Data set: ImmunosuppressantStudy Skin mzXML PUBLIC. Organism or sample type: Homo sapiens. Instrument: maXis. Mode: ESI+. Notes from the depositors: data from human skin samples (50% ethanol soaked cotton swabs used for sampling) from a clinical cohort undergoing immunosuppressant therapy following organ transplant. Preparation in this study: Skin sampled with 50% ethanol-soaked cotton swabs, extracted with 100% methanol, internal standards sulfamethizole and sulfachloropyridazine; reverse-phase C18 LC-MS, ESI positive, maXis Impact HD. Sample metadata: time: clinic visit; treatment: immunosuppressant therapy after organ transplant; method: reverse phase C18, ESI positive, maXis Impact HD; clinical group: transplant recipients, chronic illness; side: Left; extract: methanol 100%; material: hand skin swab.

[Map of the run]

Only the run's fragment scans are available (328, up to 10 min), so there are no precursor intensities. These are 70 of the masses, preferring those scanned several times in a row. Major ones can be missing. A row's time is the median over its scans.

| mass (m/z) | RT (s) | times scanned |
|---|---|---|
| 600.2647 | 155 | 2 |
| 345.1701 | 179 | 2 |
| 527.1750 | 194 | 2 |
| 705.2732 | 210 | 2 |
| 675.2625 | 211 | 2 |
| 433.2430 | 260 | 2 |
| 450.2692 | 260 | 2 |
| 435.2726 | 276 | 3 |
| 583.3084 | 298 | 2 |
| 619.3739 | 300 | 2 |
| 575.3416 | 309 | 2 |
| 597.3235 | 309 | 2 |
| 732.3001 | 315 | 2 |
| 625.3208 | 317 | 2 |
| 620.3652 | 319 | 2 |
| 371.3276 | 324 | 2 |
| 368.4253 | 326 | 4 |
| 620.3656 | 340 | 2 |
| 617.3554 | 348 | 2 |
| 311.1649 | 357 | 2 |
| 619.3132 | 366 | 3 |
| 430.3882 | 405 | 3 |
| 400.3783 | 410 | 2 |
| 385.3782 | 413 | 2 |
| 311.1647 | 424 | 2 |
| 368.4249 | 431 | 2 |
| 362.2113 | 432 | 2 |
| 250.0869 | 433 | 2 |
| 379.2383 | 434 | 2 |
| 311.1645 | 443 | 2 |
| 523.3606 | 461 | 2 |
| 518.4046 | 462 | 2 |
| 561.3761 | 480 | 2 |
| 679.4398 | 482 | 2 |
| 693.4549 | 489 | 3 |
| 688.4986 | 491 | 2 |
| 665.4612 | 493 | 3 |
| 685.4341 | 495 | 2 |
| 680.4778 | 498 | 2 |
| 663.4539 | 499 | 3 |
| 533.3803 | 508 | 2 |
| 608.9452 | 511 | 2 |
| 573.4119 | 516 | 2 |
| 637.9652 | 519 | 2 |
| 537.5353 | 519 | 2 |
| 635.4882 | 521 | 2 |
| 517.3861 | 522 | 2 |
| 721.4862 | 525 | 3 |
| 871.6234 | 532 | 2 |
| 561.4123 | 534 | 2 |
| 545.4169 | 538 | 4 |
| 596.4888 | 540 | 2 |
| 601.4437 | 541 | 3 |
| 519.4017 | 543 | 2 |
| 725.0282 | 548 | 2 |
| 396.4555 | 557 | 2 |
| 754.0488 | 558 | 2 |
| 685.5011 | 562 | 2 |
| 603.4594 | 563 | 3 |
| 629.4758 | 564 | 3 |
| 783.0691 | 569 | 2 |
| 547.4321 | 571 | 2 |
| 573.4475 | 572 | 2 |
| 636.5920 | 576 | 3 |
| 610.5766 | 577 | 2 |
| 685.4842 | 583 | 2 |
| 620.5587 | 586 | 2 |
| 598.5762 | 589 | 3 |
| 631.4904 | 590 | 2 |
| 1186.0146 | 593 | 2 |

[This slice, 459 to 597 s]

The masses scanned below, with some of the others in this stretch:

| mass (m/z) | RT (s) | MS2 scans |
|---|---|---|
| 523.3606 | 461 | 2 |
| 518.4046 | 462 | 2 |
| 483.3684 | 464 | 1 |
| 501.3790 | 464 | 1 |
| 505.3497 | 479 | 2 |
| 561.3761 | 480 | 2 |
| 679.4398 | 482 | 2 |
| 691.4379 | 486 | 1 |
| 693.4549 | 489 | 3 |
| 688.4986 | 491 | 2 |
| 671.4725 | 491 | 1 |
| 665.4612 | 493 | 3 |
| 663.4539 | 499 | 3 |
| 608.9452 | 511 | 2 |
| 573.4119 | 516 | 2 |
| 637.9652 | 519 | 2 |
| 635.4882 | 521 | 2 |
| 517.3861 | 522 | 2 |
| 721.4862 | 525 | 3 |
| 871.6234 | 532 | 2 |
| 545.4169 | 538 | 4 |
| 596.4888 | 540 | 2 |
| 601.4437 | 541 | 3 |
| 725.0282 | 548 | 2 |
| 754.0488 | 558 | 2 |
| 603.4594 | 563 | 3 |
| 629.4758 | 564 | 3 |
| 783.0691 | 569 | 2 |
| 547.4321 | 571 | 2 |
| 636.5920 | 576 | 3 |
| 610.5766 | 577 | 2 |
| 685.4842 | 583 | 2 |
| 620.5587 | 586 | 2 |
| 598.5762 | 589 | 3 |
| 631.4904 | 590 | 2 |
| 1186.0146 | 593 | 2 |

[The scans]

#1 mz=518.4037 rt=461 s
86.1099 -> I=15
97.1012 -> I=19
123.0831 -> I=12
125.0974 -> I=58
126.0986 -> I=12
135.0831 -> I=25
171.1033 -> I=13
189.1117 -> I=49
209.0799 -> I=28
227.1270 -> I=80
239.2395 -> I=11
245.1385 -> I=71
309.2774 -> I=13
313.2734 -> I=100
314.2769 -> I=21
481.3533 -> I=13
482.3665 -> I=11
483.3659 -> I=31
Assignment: Best ion formula, uncertain: C28H56NO7+.
Peak assignments: 97.1012: C7H13+ | 171.1033: C12H13N+• | 189.1117: C9H17O4+ | 209.0799: C11H13O4+ | 227.1270: C12H19O4+ | 245.1385: C12H21O5+ | 309.2774: C20H37O2+ | 313.2734: C19H37O3+ | 483.3659: C28H51O6+

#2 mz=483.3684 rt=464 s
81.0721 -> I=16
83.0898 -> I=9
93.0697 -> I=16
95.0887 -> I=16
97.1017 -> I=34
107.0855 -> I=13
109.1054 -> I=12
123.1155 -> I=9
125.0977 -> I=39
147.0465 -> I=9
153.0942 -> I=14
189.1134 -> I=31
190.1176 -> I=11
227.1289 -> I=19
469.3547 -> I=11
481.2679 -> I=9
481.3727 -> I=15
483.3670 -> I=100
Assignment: Best ion formula, uncertain: C28H51O6+. Possibly formed in the source.

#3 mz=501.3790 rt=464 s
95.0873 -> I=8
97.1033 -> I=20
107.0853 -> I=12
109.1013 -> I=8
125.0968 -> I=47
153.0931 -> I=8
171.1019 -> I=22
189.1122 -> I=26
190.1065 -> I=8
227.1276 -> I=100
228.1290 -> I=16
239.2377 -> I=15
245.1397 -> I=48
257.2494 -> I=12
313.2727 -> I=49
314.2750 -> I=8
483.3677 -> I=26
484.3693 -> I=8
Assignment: Best ion formula, uncertain: C28H53O7+.
Peak assignments: 107.0853: C8H11+ | 109.1013: C8H13+ | 125.0968: C8H13O+ | 171.1019: C9H15O3+ | 189.1122: C9H17O4+ | 227.1276: C12H19O4+ | 239.2377: C16H31O+ | 245.1397: C12H21O5+ | 313.2727: C19H37O3+ | 483.3677: C28H51O6+

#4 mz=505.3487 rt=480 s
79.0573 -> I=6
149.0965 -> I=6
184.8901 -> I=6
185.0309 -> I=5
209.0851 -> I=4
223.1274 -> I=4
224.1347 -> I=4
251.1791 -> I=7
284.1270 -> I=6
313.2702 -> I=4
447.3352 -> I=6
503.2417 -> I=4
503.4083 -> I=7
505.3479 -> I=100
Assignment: Best ion formula, uncertain: C28H50NaO6+. This scan alone may not settle the call.

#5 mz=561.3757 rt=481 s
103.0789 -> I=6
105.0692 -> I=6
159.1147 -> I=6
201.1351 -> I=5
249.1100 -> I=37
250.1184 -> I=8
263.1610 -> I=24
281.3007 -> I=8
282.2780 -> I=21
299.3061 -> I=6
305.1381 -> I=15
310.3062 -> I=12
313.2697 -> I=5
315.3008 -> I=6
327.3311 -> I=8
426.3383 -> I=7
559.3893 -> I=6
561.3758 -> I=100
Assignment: Best ion formula, uncertain: C31H54NaO7+. This scan alone may not settle the call.

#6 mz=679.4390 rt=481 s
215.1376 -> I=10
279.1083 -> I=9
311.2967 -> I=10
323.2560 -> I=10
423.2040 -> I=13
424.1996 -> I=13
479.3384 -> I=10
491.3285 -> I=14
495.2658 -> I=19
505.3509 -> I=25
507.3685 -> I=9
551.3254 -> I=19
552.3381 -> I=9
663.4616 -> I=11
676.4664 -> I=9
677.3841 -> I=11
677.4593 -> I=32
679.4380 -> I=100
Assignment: The ion is C36H64NaO10+. Another ion of the same compound would help confirm this.

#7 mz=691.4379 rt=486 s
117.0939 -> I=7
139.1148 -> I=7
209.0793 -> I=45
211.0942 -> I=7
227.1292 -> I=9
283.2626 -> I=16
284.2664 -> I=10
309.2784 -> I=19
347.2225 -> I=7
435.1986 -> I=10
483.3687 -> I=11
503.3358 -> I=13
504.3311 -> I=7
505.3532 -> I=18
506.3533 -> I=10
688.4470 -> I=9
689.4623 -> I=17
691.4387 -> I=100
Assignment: Best ion formula, uncertain: C37H64NaO10+.
Peak assignments: 209.0793: C9H14NaO4+ | 211.0942: C9H16NaO4+ | 227.1292: C12H19O4+ | 283.2626: C18H35O2+ | 347.2225: C21H31O4+ | 435.1986: C21H32NaO8+ | 691.4387: C37H64NaO10+ (precursor)

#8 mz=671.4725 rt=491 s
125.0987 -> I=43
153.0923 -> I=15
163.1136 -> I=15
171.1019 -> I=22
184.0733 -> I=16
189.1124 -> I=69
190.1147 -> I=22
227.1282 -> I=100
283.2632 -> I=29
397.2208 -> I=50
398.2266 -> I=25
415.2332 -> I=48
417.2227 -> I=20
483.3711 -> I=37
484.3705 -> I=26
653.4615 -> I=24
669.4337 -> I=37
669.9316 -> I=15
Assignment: Best ion formula, uncertain: C37H67O10+.
Peak assignments: 171.1019: C9H15O3+ | 189.1124: C9H17O4+ | 227.1282: C12H19O4+ | 283.2632: C18H35O2+ | 397.2208: C21H33O7+ | 415.2332: C21H35O8+ | 483.3711: C28H51O6+ | 653.4615: C37H65O9+

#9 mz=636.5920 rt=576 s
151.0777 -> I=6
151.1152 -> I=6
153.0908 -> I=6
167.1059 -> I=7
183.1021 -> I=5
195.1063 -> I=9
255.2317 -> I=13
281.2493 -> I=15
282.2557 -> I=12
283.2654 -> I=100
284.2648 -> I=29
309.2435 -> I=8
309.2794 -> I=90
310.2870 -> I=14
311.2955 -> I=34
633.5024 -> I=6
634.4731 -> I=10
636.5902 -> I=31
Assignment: Likely formula C40H78NO4 ([M]+, ion C40H78NO4+). Likely class: Fatty Acyls.
Peak assignments: 153.0908: C9H13O2+ | 167.1059: C10H15O2+ | 183.1021: C10H15O3+ | 255.2317: C16H31O2+ | 281.2493: C18H33O2+ | 309.2435: C19H33O3+ | 309.2794: C20H37O2+ | 311.2955: C20H39O2+ | 636.5902: C40H78NO4+ (precursor)
Possible structures for C40H78NO4 [M]+ (probability): CCCCCCCCC=CCCCCCCCC(=O)OCC[N+](C)(C)CCOC(=O)CCCCCCCCCCCCCCC (in silico) 0.21 | something else 0.79

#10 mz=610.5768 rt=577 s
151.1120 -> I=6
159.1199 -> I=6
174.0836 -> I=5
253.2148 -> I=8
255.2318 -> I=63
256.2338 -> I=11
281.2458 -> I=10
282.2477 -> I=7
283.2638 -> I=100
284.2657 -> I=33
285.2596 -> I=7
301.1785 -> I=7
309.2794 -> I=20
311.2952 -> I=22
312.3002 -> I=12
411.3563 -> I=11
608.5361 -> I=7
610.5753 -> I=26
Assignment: Likely formula C38H72O4 ([M+NH4]+, ion C38H76NO4+).
Peak assignments: 151.1120: C10H15O+ | 253.2148: C16H29O2+ | 255.2318: C16H31O2+ | 281.2458: C18H33O2+ | 283.2638: C18H35O2+ | 285.2596: C21H33+ | 309.2794: C20H37O2+ | 311.2952: C20H39O2+ | 610.5753: C38H76NO4+ (precursor)
Possible structures (probability): bis(2-hexadecanoyloxyethyl)-dimethylazanium, CCCCCCCCCCCCCCCC(=O)OCC[N+](C)(C)CCOC(=O)CCCCCCCCCCCCCCC as [M]+ 0.06 | ethyl 12-[(Z)-octadec-9-enoyl]oxyoctadecanoate, CCCCCCCCC=CCCCCCCCC(=O)OC(CCCCCC)CCCCCCCCCCC(=O)OCC as [M+NH4]+ 0.05 | something else 0.89

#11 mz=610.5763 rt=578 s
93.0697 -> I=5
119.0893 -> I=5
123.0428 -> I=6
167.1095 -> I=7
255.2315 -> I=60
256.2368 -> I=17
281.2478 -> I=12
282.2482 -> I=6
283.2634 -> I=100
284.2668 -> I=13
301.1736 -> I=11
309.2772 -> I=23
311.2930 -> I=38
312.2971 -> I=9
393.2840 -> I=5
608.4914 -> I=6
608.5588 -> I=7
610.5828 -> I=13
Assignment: Best ion formula, uncertain: C38H76NO4+.
Peak assignments: 93.0697: C7H9+ | 255.2315: C16H31O2+ | 281.2478: C18H33O2+ | 283.2634: C18H35O2+ | 309.2772: C20H37O2+ | 311.2930: C20H39O2+ | 610.5828: C38H76NO4+ (precursor)
Possible structures (probability): bis(2-hexadecanoyloxyethyl)-dimethylazanium, CCCCCCCCCCCCCCCC(=O)OCC[N+](C)(C)CCOC(=O)CCCCCCCCCCCCCCC as [M]+ 0.18 | ethyl (E)-18-octadecanoyloxyoctadec-9-enoate, CCCCCCCCCCCCCCCCCC(=O)OCCCCCCCCC=CCCCCCCCC(=O)OCC as [M+NH4]+ 0.06 | something else 0.76

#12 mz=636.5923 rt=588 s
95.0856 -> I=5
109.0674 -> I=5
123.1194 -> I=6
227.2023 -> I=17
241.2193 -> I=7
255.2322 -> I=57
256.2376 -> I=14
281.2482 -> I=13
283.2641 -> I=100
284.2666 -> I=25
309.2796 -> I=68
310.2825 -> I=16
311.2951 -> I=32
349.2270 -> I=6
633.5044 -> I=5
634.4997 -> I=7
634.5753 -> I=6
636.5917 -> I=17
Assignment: Likely formula C40H78NO4 ([M]+, ion C40H78NO4+). Likely class: Fatty Acyls.
Peak assignments: 95.0856: C7H11+ | 255.2322: C16H31O2+ | 281.2482: C18H33O2+ | 283.2641: C18H35O2+ | 309.2796: C20H37O2+ | 311.2951: C20H39O2+ | 636.5917: C40H78NO4+ (precursor)
Possible structures for C40H78NO4 [M]+ (probability): CCCCCCCCC=CCCCCCCCC(=O)OCC[N+](C)(C)CCOC(=O)CCCCCCCCCCCCCCC (in silico) 0.21 | something else 0.79

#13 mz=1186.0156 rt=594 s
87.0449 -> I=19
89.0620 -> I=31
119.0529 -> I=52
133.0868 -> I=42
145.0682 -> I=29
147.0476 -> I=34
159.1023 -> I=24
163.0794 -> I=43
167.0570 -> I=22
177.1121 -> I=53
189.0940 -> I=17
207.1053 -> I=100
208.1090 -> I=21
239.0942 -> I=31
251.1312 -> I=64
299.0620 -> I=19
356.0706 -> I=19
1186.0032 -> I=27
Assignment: Small ions: 159.1023 C8H15O3+, 133.0868 C6H13O3+, 87.0449 C4H7O2+. Often a marker: 133.0868 (polyethylene glycol unit); isomers are possible. No formula scored well. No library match.

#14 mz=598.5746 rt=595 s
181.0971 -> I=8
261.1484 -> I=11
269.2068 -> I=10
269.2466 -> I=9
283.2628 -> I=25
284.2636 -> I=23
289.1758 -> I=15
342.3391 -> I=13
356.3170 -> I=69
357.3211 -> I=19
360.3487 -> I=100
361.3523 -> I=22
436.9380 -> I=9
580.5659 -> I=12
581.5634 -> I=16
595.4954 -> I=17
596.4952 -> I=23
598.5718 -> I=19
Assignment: Best ion formula, uncertain: C37H76NO4+.
Peak assignments: 269.2466: C17H33O2+ | 283.2628: C18H35O2+ | 356.3170: C21H42NO3+ | 360.3487: C21H46NO3+ | 580.5659: C37H74NO3+ | 598.5718: C37H76NO4+ (precursor)
Possible structures for C37H75NO4 [M+H]+ (probability): CCCCCCCCCCCCCCCCOCC(O)CN(CCO)C(=O)CCCCCCCCCCCCCCC 0.37 | CCCCCCCCCCCCCCCCOC(O)CCN(CCO)C(=O)CCCCCCCCCCCCCCC 0.05 | something else 0.58

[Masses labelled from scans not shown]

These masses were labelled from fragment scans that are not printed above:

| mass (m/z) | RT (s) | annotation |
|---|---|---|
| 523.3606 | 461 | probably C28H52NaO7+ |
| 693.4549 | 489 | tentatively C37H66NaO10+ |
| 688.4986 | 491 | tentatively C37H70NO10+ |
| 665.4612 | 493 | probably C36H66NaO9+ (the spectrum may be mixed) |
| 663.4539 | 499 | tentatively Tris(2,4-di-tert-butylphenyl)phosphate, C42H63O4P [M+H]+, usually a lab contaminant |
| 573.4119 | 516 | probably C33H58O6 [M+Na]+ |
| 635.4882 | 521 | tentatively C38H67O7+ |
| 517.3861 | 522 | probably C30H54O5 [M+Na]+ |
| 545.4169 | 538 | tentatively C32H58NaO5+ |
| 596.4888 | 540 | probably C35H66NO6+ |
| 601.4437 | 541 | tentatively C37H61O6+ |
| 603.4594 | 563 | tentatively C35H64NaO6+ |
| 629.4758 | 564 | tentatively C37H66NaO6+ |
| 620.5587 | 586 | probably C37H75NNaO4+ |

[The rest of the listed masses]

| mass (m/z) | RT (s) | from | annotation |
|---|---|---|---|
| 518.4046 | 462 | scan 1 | tentatively C28H56NO7+ |
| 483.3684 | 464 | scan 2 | tentatively C28H51O6+ |
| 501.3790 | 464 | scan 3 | tentatively C28H53O7+ |
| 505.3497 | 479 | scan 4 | tentatively C28H50NaO6+ |
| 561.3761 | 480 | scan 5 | tentatively C31H54NaO7+ |
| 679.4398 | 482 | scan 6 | probably C36H64NaO10+ |
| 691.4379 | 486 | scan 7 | tentatively C37H64NaO10+ |
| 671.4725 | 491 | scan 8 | tentatively C37H67O10+ |
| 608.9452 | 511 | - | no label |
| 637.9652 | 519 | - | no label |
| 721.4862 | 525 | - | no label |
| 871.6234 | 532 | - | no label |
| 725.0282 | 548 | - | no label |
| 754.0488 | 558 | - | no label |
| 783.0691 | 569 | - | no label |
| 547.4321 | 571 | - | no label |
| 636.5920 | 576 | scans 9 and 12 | probably C40H78NO4 [M]+ |
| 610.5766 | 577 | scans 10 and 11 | probably C38H72O4 [M+NH4]+ |
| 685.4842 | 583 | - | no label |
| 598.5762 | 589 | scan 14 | tentatively C37H76NO4+ |
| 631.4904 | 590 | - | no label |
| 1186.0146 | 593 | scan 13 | no label |